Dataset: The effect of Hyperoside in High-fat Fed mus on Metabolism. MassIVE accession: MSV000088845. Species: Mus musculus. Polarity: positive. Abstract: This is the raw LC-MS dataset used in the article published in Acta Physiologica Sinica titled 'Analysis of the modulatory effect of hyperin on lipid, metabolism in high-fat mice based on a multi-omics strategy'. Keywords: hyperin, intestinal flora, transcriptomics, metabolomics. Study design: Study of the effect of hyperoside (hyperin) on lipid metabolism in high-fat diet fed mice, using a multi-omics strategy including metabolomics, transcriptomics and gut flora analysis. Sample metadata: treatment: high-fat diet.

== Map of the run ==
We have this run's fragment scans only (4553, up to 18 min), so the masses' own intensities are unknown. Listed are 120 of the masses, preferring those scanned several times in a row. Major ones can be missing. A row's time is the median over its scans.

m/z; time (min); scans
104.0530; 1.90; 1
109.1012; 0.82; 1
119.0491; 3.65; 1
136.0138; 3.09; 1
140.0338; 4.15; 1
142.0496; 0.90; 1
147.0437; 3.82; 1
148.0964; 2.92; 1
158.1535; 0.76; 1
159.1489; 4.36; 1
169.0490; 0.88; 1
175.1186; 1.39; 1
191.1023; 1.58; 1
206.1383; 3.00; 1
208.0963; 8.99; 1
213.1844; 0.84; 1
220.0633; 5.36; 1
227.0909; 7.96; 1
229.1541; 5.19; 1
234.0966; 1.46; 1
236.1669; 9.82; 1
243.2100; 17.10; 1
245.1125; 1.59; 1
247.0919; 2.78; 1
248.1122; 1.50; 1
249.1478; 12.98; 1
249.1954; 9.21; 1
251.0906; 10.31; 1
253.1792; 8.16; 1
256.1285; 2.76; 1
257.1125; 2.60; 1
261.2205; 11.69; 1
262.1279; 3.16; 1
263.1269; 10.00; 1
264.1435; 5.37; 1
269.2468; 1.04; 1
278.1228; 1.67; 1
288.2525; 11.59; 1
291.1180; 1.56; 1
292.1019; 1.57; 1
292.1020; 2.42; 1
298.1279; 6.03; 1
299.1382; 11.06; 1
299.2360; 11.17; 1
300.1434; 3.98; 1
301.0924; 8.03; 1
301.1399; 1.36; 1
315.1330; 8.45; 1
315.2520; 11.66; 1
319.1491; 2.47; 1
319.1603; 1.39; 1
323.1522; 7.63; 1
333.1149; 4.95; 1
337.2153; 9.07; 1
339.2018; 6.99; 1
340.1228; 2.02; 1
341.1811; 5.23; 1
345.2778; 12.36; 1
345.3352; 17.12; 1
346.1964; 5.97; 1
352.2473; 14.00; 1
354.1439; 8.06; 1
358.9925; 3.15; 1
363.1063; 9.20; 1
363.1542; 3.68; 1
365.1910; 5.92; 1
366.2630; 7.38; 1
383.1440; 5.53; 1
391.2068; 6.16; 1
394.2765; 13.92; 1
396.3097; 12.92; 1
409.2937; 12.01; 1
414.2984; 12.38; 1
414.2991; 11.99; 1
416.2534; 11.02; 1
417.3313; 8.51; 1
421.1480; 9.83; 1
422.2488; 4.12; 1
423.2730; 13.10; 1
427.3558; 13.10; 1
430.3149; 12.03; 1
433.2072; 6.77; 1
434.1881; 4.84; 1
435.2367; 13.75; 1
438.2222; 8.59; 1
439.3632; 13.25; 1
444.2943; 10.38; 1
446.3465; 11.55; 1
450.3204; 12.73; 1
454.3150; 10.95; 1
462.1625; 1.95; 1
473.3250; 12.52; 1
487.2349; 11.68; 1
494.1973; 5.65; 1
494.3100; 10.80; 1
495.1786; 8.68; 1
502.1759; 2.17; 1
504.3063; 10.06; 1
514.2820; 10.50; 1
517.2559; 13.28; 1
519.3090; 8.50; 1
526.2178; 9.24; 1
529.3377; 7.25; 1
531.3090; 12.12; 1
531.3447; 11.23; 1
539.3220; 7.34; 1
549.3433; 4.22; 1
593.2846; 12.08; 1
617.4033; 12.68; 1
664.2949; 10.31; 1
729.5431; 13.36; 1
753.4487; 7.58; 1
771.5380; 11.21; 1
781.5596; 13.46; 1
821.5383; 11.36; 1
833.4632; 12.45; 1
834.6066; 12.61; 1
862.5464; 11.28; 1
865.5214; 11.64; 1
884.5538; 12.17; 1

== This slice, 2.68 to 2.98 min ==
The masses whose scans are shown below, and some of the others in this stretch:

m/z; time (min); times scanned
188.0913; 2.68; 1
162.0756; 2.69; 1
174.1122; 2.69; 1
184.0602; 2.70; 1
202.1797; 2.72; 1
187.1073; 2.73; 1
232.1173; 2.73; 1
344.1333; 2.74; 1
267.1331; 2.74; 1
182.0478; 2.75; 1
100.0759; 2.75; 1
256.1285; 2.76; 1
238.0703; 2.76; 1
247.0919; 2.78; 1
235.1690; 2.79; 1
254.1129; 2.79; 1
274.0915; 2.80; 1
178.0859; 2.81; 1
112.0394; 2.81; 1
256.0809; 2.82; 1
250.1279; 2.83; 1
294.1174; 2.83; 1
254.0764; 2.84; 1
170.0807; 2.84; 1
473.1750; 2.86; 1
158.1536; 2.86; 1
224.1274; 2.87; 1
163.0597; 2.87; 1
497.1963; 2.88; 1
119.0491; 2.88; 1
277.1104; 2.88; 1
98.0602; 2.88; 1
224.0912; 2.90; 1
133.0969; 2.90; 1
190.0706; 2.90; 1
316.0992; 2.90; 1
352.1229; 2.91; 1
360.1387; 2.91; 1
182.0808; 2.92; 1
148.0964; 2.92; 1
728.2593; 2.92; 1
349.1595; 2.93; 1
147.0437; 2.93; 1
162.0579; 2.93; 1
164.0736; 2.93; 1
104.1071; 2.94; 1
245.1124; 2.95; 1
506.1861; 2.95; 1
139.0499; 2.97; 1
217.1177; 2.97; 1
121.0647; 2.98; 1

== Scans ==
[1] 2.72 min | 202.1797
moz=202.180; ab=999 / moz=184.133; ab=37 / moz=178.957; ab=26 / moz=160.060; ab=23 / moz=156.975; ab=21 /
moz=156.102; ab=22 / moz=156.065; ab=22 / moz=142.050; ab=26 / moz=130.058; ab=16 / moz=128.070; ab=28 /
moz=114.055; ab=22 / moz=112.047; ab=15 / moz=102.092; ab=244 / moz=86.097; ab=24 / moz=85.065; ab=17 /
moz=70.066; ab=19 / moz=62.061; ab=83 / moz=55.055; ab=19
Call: Ion C11H24NO2+, likely [M+H]+ of C11H23NO2; structure open.
Candidates for C11H23NO2 [M+H]+, with the chance of each:
4-Hydroxy-1-(2-hydroxyethyl)-2,2,6,6-tetramethylpiperidine, CC1(C)CC(O)CC(C)(C)N1CCO, p=0.16
something else, p=0.84

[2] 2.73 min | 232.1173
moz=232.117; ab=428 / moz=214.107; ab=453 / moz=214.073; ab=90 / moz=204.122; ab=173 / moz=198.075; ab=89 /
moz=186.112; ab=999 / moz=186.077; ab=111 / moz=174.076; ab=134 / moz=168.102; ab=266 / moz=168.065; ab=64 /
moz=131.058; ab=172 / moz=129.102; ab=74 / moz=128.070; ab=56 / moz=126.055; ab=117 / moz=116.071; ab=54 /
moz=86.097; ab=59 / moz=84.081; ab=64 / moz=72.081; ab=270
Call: Ion formula C10H18NO5+; adduct and structure open. Likely class: Carboxylic acids and derivatives.
Candidates for C10H19NO6 [M+H-H2O]+, with the chance of each:
CC(C)C(NCC(=O)C(O)C(O)CO)C(=O)O, p=0.17
CC(C)C(NCC1(O)OCC(O)C1O)C(=O)O (in silico), p=0.03
something else, p=0.80

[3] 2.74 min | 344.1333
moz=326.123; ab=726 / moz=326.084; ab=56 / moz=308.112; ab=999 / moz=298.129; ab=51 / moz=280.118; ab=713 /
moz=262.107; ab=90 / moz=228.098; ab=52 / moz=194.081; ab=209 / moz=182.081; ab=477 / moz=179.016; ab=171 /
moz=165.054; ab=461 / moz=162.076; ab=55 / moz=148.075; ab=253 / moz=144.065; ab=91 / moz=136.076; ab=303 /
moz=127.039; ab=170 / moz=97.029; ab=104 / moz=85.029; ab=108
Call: Neutral losses: H2O to 326.123, 2 H2O to 308.112, CH2O2 + H2O to 280.118, C6H10O5 to 182.081. [M+H]+ of C15H21NO8; probably N-Fructosyl tyrosine, O=C(O)C(Cc1ccc(O)cc1)NCC1(O)OC(CO)C(O)C1O or a near isomer. Likely class: Carboxylic acids and derivatives.
Candidates for C15H21NO8 [M+H]+, with the chance of each:
N-Fructosyl tyrosine, O=C(O)C(Cc1ccc(O)cc1)NCC1(O)OC(CO)C(O)C1O, p=0.13
N-(1-deoxy-fructopyranos-1-yl)-tyrosine betaine, O=C(O)C(Cc1ccc(O)cc1)NCC1(O)OCC(O)C(O)C1O, p=0.13
O=C(O)C(Cc1ccc(O)cc1)NCC(=O)C(O)C(O)C(O)CO, p=0.03
something else, p=0.71

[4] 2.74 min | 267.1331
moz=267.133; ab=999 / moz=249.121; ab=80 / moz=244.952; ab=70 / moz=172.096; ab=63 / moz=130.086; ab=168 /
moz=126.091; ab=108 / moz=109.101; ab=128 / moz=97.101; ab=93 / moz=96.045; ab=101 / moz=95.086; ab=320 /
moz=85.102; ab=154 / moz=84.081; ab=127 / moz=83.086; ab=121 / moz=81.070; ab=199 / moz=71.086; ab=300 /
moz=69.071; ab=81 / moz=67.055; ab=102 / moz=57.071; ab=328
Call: Ion C13H19N2O4+, likely [M]+ of C13H19N2O4; structure open.
Candidates for C13H19N2O4 [M]+, with the chance of each:
CC(=O)NC(CCCC[n+]1cccc(O)c1)C(=O)O (in silico), p=0.22
something else, p=0.78

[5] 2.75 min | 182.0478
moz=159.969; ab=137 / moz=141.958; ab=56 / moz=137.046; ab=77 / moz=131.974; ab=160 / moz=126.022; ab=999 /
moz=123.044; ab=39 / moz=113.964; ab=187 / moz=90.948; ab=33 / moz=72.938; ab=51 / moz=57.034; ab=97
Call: Ion C5H12NO4S+, likely [M+H]+ of C5H11NO4S; structure open. Likely class: Organic sulfonic acids and derivatives.
Candidates for C5H11NO4S [M+H]+, with the chance of each:
2-(propanoylamino)ethanesulfonic acid, CCC(=O)NCCS(=O)(=O)O, p=0.49
2-(3-hydroxyprop-2-enylamino)ethanesulfonic acid, O=S(=O)(O)CCNCC=CO, p=0.04
something else, p=0.47

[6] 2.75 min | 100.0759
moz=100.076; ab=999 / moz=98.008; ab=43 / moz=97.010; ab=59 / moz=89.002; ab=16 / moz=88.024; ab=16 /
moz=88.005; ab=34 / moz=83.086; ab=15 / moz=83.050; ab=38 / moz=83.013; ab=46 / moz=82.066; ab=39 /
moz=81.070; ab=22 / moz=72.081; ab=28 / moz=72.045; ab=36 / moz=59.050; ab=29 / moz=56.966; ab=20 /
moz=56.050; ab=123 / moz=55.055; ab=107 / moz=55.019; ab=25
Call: Ion formula C5H10NO+; adduct and structure open.

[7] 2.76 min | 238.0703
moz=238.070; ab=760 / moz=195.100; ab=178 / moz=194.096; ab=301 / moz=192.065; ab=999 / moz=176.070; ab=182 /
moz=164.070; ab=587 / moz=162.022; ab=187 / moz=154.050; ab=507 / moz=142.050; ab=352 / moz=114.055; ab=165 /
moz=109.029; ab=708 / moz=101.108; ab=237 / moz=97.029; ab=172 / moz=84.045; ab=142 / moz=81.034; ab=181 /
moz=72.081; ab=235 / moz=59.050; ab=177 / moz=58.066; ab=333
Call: Neutral losses: CH2O2 to 192.065, C2H2O3 to 164.070, C5H7NO3 to 109.029. Ion C11H12NO5+, likely [M+H]+ of C11H11NO5; structure open.
Candidates for C11H11NO5 [M+H]+, with the chance of each:
O=C(CN1C(=O)CCC1C(=O)O)c1ccco1, p=0.08
O=Cc1ccc(CN2C(=O)CCC2C(=O)O)o1 (in silico), p=0.04
something else, p=0.88

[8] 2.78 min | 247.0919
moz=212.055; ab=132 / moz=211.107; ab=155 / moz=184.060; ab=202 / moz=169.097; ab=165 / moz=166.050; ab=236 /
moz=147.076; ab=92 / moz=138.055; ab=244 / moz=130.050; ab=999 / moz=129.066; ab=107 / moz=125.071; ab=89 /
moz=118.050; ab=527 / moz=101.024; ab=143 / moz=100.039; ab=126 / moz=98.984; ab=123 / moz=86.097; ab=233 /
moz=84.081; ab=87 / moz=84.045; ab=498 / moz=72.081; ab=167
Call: Neutral losses: H2O + NH3 to 212.055, C5H7NO3 to 118.050. [M+H]+ of C9H14N2O6; a weak lead is succinylglutamine, NC(=O)CCC(NC(=O)CCC(=O)O)C(=O)O or something close to it. Likely class: Carboxylic acids and derivatives.
Candidates for C9H14N2O6 [M+H]+, with the chance of each:
succinylglutamine, NC(=O)CCC(NC(=O)CCC(=O)O)C(=O)O, p=0.43
2-[(4-amino-4-oxobutanoyl)amino]pentanedioic acid, NC(=O)CCC(=O)NC(CCC(=O)O)C(=O)O, p=0.08
something else, p=0.49

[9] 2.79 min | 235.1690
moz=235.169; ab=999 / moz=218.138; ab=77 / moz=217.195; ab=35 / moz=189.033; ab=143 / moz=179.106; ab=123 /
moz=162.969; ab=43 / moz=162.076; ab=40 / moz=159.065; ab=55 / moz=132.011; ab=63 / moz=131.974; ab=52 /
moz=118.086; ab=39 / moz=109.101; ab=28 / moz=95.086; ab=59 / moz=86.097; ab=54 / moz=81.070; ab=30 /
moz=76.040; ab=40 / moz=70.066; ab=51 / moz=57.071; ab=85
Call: Neutral losses: C4H8 to 179.106. By mass alone: 109.101 C8H13+, 95.086 C7H11+, 86.097 C5H12N+, 70.066 C4H8N+. No formula scored well. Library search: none.

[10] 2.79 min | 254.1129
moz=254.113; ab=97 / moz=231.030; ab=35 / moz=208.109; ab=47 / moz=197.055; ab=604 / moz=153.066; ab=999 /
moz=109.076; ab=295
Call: Ion C11H16N3O4+, likely [M+H]+ of C11H15N3O4; structure open. Likely class: Carboxylic acids and derivatives.

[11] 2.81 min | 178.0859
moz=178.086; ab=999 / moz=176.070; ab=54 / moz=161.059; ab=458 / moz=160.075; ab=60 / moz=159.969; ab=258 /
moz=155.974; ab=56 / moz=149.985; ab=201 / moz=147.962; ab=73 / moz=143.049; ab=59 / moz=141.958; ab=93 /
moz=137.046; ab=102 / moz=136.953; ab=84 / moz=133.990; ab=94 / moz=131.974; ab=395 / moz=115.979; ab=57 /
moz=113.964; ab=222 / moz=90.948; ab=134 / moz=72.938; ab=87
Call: Neutral losses: NH3 to 161.059, H2O to 160.075, H2O + NH3 to 143.049. Ion formula C10H12NO2+; adduct and structure open.

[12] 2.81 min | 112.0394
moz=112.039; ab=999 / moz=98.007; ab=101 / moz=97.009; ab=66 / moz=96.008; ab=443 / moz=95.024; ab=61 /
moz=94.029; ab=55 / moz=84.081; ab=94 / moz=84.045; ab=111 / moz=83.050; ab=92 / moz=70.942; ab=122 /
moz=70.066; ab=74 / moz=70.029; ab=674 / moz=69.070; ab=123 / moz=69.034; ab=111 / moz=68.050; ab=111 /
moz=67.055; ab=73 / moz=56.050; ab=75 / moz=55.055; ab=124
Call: Neutral losses: CO to 84.045, C2H2O to 70.029, HNCO to 69.034, CO2 to 68.050. Ion C5H6NO2+, likely [M+H]+ of C5H5NO2; structure open.

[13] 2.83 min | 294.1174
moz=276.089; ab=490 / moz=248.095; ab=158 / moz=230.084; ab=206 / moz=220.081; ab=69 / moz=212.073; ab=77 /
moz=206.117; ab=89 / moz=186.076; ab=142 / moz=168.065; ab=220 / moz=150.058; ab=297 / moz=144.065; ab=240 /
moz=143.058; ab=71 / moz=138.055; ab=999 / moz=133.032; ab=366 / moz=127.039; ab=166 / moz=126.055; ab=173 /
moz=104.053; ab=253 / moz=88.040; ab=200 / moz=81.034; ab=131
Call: Ion C11H20NO8+, likely [M+H]+ of C11H19NO8; structure open. Another ion of the same compound would help confirm this.

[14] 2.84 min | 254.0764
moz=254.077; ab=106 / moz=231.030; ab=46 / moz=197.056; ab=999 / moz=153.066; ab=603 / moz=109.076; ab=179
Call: Ion formula probably C10H12N3O5+.

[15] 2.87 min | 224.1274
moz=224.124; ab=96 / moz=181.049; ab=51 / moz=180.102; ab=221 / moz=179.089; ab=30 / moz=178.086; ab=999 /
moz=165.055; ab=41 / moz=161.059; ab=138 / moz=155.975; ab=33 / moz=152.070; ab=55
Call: Ion formula C12H18NO3+; adduct and structure open.

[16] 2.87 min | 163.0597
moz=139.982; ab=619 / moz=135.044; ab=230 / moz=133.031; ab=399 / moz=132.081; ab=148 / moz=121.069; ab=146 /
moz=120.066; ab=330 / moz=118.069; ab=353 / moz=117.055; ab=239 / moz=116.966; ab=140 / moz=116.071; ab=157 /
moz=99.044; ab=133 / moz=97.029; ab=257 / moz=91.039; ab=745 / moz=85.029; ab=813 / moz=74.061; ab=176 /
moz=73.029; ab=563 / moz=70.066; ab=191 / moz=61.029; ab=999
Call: Neutral losses: CH2O2 to 117.055, CH2O2 + H2O to 99.044. By mass alone: 117.055 C5H9O3+, 99.044 C5H7O2+, 97.029 C5H5O2+, 91.039 C3H7O3+, 85.029 C4H5O2+. No formula scored well. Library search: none.

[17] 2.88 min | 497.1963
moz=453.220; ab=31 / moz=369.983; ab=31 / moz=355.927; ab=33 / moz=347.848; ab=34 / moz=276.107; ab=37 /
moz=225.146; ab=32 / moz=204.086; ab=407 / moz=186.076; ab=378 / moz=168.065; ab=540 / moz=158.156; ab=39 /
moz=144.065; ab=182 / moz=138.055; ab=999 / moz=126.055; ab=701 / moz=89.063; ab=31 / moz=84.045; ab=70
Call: [M+H]+, C19H32N2O13, CC(=O)NC1C(OC2C(CO)OC(O)C(NC(C)=O)C2OC(C)C(=O)O)OC(CO)C(O)C1O, (NAG)(NAM)-None [level 2]

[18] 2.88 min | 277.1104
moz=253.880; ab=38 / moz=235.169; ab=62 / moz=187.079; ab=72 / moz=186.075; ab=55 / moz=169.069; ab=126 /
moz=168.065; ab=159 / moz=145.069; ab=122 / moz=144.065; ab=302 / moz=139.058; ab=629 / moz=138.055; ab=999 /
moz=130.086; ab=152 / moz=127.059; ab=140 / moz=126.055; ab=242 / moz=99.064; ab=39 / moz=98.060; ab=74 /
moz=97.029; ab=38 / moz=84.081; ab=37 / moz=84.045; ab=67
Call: The ion at 139.058 would be the monomer if this is a proton-bound dimer. By mass alone: 98.060 C5H8NO+. No formula scored well. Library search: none.

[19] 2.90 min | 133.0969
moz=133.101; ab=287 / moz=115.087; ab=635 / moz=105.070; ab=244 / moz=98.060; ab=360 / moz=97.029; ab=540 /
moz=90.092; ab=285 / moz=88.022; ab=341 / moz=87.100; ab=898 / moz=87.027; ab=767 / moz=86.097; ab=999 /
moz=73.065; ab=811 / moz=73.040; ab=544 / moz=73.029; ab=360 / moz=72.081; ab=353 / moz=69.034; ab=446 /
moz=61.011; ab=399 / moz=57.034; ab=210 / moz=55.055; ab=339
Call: Neutral losses: H2O to 115.087, H2O + NH3 to 98.060, HNCO to 90.092. Ion C5H13N2O2+, likely [M+H]+ of C5H12N2O2; structure open.

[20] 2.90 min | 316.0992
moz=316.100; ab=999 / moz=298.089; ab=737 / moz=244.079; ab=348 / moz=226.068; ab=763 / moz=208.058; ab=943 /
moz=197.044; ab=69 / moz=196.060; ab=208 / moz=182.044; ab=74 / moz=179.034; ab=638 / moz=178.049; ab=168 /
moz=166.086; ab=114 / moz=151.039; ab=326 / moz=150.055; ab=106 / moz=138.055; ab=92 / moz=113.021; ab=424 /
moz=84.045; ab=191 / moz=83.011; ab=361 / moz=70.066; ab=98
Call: Ion formula C11H19NNaO8+; adduct and structure open.

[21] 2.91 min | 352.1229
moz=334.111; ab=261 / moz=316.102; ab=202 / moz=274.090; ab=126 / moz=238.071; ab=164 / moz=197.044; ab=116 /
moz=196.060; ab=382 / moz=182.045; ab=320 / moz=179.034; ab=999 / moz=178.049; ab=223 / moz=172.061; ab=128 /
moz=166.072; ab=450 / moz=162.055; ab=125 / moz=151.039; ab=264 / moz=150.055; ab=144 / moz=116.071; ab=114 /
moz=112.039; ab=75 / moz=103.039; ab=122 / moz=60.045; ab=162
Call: Ion C13H22NO10+, likely [M+H]+ of C13H21NO10; structure open. Likely class: Organooxygen compounds.
Candidates for C13H21NO10 [M+H]+, with the chance of each:
N-Acetyl-9-O-acetylneuraminic acid, CC(=O)NC1C(O)CC(O)(C(=O)O)OC1C(O)C(O)COC(C)=O, p=0.24
7-O-Acetyl-N-acetylneuraminic acid, CC(=O)NC1C(O)CC(O)(C(=O)O)OC1C(OC(C)=O)C(O)CO, p=0.08
CC(=O)NC1C(OC(C)=O)CC(O)(C(=O)O)OC1C(O)C(O)CO, p=0.05
CC(=O)NC1C(O)CC(O)(C(=O)OC(C)=O)OC1C(O)C(O)CO, p=0.04
something else, p=0.59

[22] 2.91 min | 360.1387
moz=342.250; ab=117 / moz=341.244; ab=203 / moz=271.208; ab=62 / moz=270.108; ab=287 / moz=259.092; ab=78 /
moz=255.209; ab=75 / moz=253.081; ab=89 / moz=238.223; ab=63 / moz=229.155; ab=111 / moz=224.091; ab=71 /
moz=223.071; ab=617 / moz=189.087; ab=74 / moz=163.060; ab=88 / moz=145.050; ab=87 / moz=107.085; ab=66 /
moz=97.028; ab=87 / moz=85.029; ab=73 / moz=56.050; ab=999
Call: Ion formula probably C14H22N3O8+.
Candidates for C14H21N3O8 [M+H]+, with the chance of each:
Cn1cc(C2OC(CO)C(O)C2O)c(=O)n(CCC(N)C(=O)O)c1=O, p=0.49
something else, p=0.51

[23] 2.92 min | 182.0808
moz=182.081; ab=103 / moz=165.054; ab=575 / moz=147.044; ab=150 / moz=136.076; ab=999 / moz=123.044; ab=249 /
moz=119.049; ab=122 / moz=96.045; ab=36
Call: Tyrosine, C9H11NO3, [M+H]+, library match (level 2). SMILES NC(Cc1ccc(O)cc1)C(=O)O

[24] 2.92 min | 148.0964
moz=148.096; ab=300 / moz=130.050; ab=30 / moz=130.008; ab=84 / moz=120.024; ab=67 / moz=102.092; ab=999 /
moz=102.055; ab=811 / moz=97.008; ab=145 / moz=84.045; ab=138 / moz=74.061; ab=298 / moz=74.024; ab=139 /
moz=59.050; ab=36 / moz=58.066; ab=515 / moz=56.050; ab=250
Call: Ion formula C6H14NO3+; adduct and structure open. Likely class: Carboxylic acids and derivatives.

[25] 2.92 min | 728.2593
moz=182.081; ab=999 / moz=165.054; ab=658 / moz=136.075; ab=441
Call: The ion is best explained as C29H46NO20+.

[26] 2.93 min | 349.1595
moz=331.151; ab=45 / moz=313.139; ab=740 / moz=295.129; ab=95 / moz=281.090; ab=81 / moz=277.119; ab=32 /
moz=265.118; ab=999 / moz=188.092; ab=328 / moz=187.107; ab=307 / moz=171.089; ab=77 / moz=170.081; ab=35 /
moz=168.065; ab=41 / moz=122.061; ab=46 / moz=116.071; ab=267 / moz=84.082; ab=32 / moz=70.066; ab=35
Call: Level 4: C14H24N2O8 | [M+H]+.

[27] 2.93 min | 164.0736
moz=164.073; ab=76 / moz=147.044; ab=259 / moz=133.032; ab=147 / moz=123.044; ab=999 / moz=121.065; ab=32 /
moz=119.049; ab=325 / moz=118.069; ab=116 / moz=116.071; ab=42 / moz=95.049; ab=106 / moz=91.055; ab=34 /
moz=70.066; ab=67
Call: Neutral losses: CH5N to 133.032, CH2O2 to 118.069. Ion formula probably C6H14NO2S+. This spectrum alone may not be enough to confirm it. Some main peaks are unassigned, so the spectrum may be mixed.

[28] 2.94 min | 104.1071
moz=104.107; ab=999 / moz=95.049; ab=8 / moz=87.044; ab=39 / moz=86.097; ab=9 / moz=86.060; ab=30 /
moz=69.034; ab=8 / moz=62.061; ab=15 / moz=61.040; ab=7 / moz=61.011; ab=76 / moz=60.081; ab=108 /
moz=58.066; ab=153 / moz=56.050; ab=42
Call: Neutral losses: C2H6O to 58.066. [M]+ of C5H14NO; a weak lead is Choline, C[N+](C)(C)CCO or something close to it.
Candidates for C5H14NO [M]+, with the chance of each:
Choline, C[N+](C)(C)CCO, p=0.46
something else, p=0.54

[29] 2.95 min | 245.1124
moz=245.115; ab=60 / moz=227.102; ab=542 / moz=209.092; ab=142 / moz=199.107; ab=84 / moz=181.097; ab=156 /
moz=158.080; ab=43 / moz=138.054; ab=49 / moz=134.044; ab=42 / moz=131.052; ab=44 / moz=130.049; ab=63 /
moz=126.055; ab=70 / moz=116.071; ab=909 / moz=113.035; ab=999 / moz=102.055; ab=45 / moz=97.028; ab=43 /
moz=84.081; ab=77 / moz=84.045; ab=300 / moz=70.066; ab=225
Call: Neutral losses: H2O to 227.102, 2 H2O to 209.092, CH2O2 + H2O to 181.097, C5H7NO3 to 116.071. [M+H]+ of C10H16N2O5; a weak lead is Glu-Pro, NC(CCC(=O)O)C(=O)N1CCCC1C(=O)O or something close to it.
Candidates for C10H16N2O5 [M+H]+, with the chance of each:
Glu-Pro, NC(CCC(=O)O)C(=O)N1CCCC1C(=O)O, p=0.37
something else, p=0.63

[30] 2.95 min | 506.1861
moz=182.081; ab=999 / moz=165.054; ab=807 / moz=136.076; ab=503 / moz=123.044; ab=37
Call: Neutral losses: C12H20O10 to 182.081. By mass alone: 136.076 C8H10NO+. Tentative formulas, best first: C21H32NO13+ 0.86. The first would be C21H28O13 as [M+NH4]+. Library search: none.

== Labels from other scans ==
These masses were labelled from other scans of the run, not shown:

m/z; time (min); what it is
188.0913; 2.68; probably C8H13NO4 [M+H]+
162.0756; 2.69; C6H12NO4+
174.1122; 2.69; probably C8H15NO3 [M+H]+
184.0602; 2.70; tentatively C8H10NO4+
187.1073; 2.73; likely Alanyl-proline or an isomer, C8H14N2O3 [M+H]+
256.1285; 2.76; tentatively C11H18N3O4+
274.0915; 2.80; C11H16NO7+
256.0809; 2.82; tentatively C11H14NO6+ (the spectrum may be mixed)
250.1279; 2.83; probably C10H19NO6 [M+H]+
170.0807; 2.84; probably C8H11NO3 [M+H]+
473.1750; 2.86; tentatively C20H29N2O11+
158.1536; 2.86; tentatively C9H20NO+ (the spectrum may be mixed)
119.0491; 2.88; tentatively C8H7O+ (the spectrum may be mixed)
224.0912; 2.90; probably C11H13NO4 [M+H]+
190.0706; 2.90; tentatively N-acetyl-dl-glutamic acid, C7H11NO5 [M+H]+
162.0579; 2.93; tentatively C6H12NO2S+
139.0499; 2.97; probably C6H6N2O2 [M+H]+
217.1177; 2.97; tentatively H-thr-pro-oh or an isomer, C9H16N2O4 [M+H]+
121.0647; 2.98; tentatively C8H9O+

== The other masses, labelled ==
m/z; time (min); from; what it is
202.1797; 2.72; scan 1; probably C11H23NO2 [M+H]+
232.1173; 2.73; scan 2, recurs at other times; C10H18NO5+ (perhaps background, or a peak's tail)
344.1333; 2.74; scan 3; likely N-Fructosyl tyrosine or an isomer, C15H21NO8 [M+H]+
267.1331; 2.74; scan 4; probably C13H19N2O4 [M]+
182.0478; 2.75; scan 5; probably C5H11NO4S [M+H]+
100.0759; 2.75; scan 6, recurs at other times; C5H10NO+ (perhaps background, or a peak's tail)
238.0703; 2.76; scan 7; probably C11H11NO5 [M+H]+
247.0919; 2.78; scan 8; tentatively succinylglutamine or an isomer, C9H14N2O6 [M+H]+
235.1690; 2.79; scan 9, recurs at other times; unknown (perhaps background, or a peak's tail)
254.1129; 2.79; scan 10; probably C11H15N3O4 [M+H]+
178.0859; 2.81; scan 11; probably C10H12NO2+
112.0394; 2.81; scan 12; probably C5H5NO2 [M+H]+
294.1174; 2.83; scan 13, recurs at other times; probably C11H19NO8 [M+H]+ (perhaps background, or a peak's tail)
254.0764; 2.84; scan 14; tentatively C10H12N3O5+
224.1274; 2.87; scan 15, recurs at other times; C12H18NO3+ (perhaps background, or a peak's tail)
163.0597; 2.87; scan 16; unknown
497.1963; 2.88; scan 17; putatively (NAG)(NAM)-None, C19H32N2O13 [M+H]+
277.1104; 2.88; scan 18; unknown
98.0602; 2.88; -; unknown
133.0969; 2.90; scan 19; probably C5H12N2O2 [M+H]+
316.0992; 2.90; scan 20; C11H19NNaO8+
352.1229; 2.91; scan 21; probably C13H21NO10 [M+H]+
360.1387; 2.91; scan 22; tentatively C14H22N3O8+
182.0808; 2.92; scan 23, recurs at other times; putatively Tyrosine, C9H11NO3 [M+H]+ (perhaps background, or a peak's tail)
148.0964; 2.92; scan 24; C6H14NO3+
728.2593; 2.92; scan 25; C29H46NO20+
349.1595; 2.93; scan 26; probably C14H24N2O8 [M+H]+
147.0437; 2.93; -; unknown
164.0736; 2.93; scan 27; tentatively C6H14NO2S+ (the spectrum may be mixed)
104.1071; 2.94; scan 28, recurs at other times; tentatively Choline or an isomer, C5H14NO [M]+ (perhaps background, or a peak's tail)
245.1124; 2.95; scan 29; tentatively Glu-Pro or an isomer, C10H16N2O5 [M+H]+
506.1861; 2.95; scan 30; unknown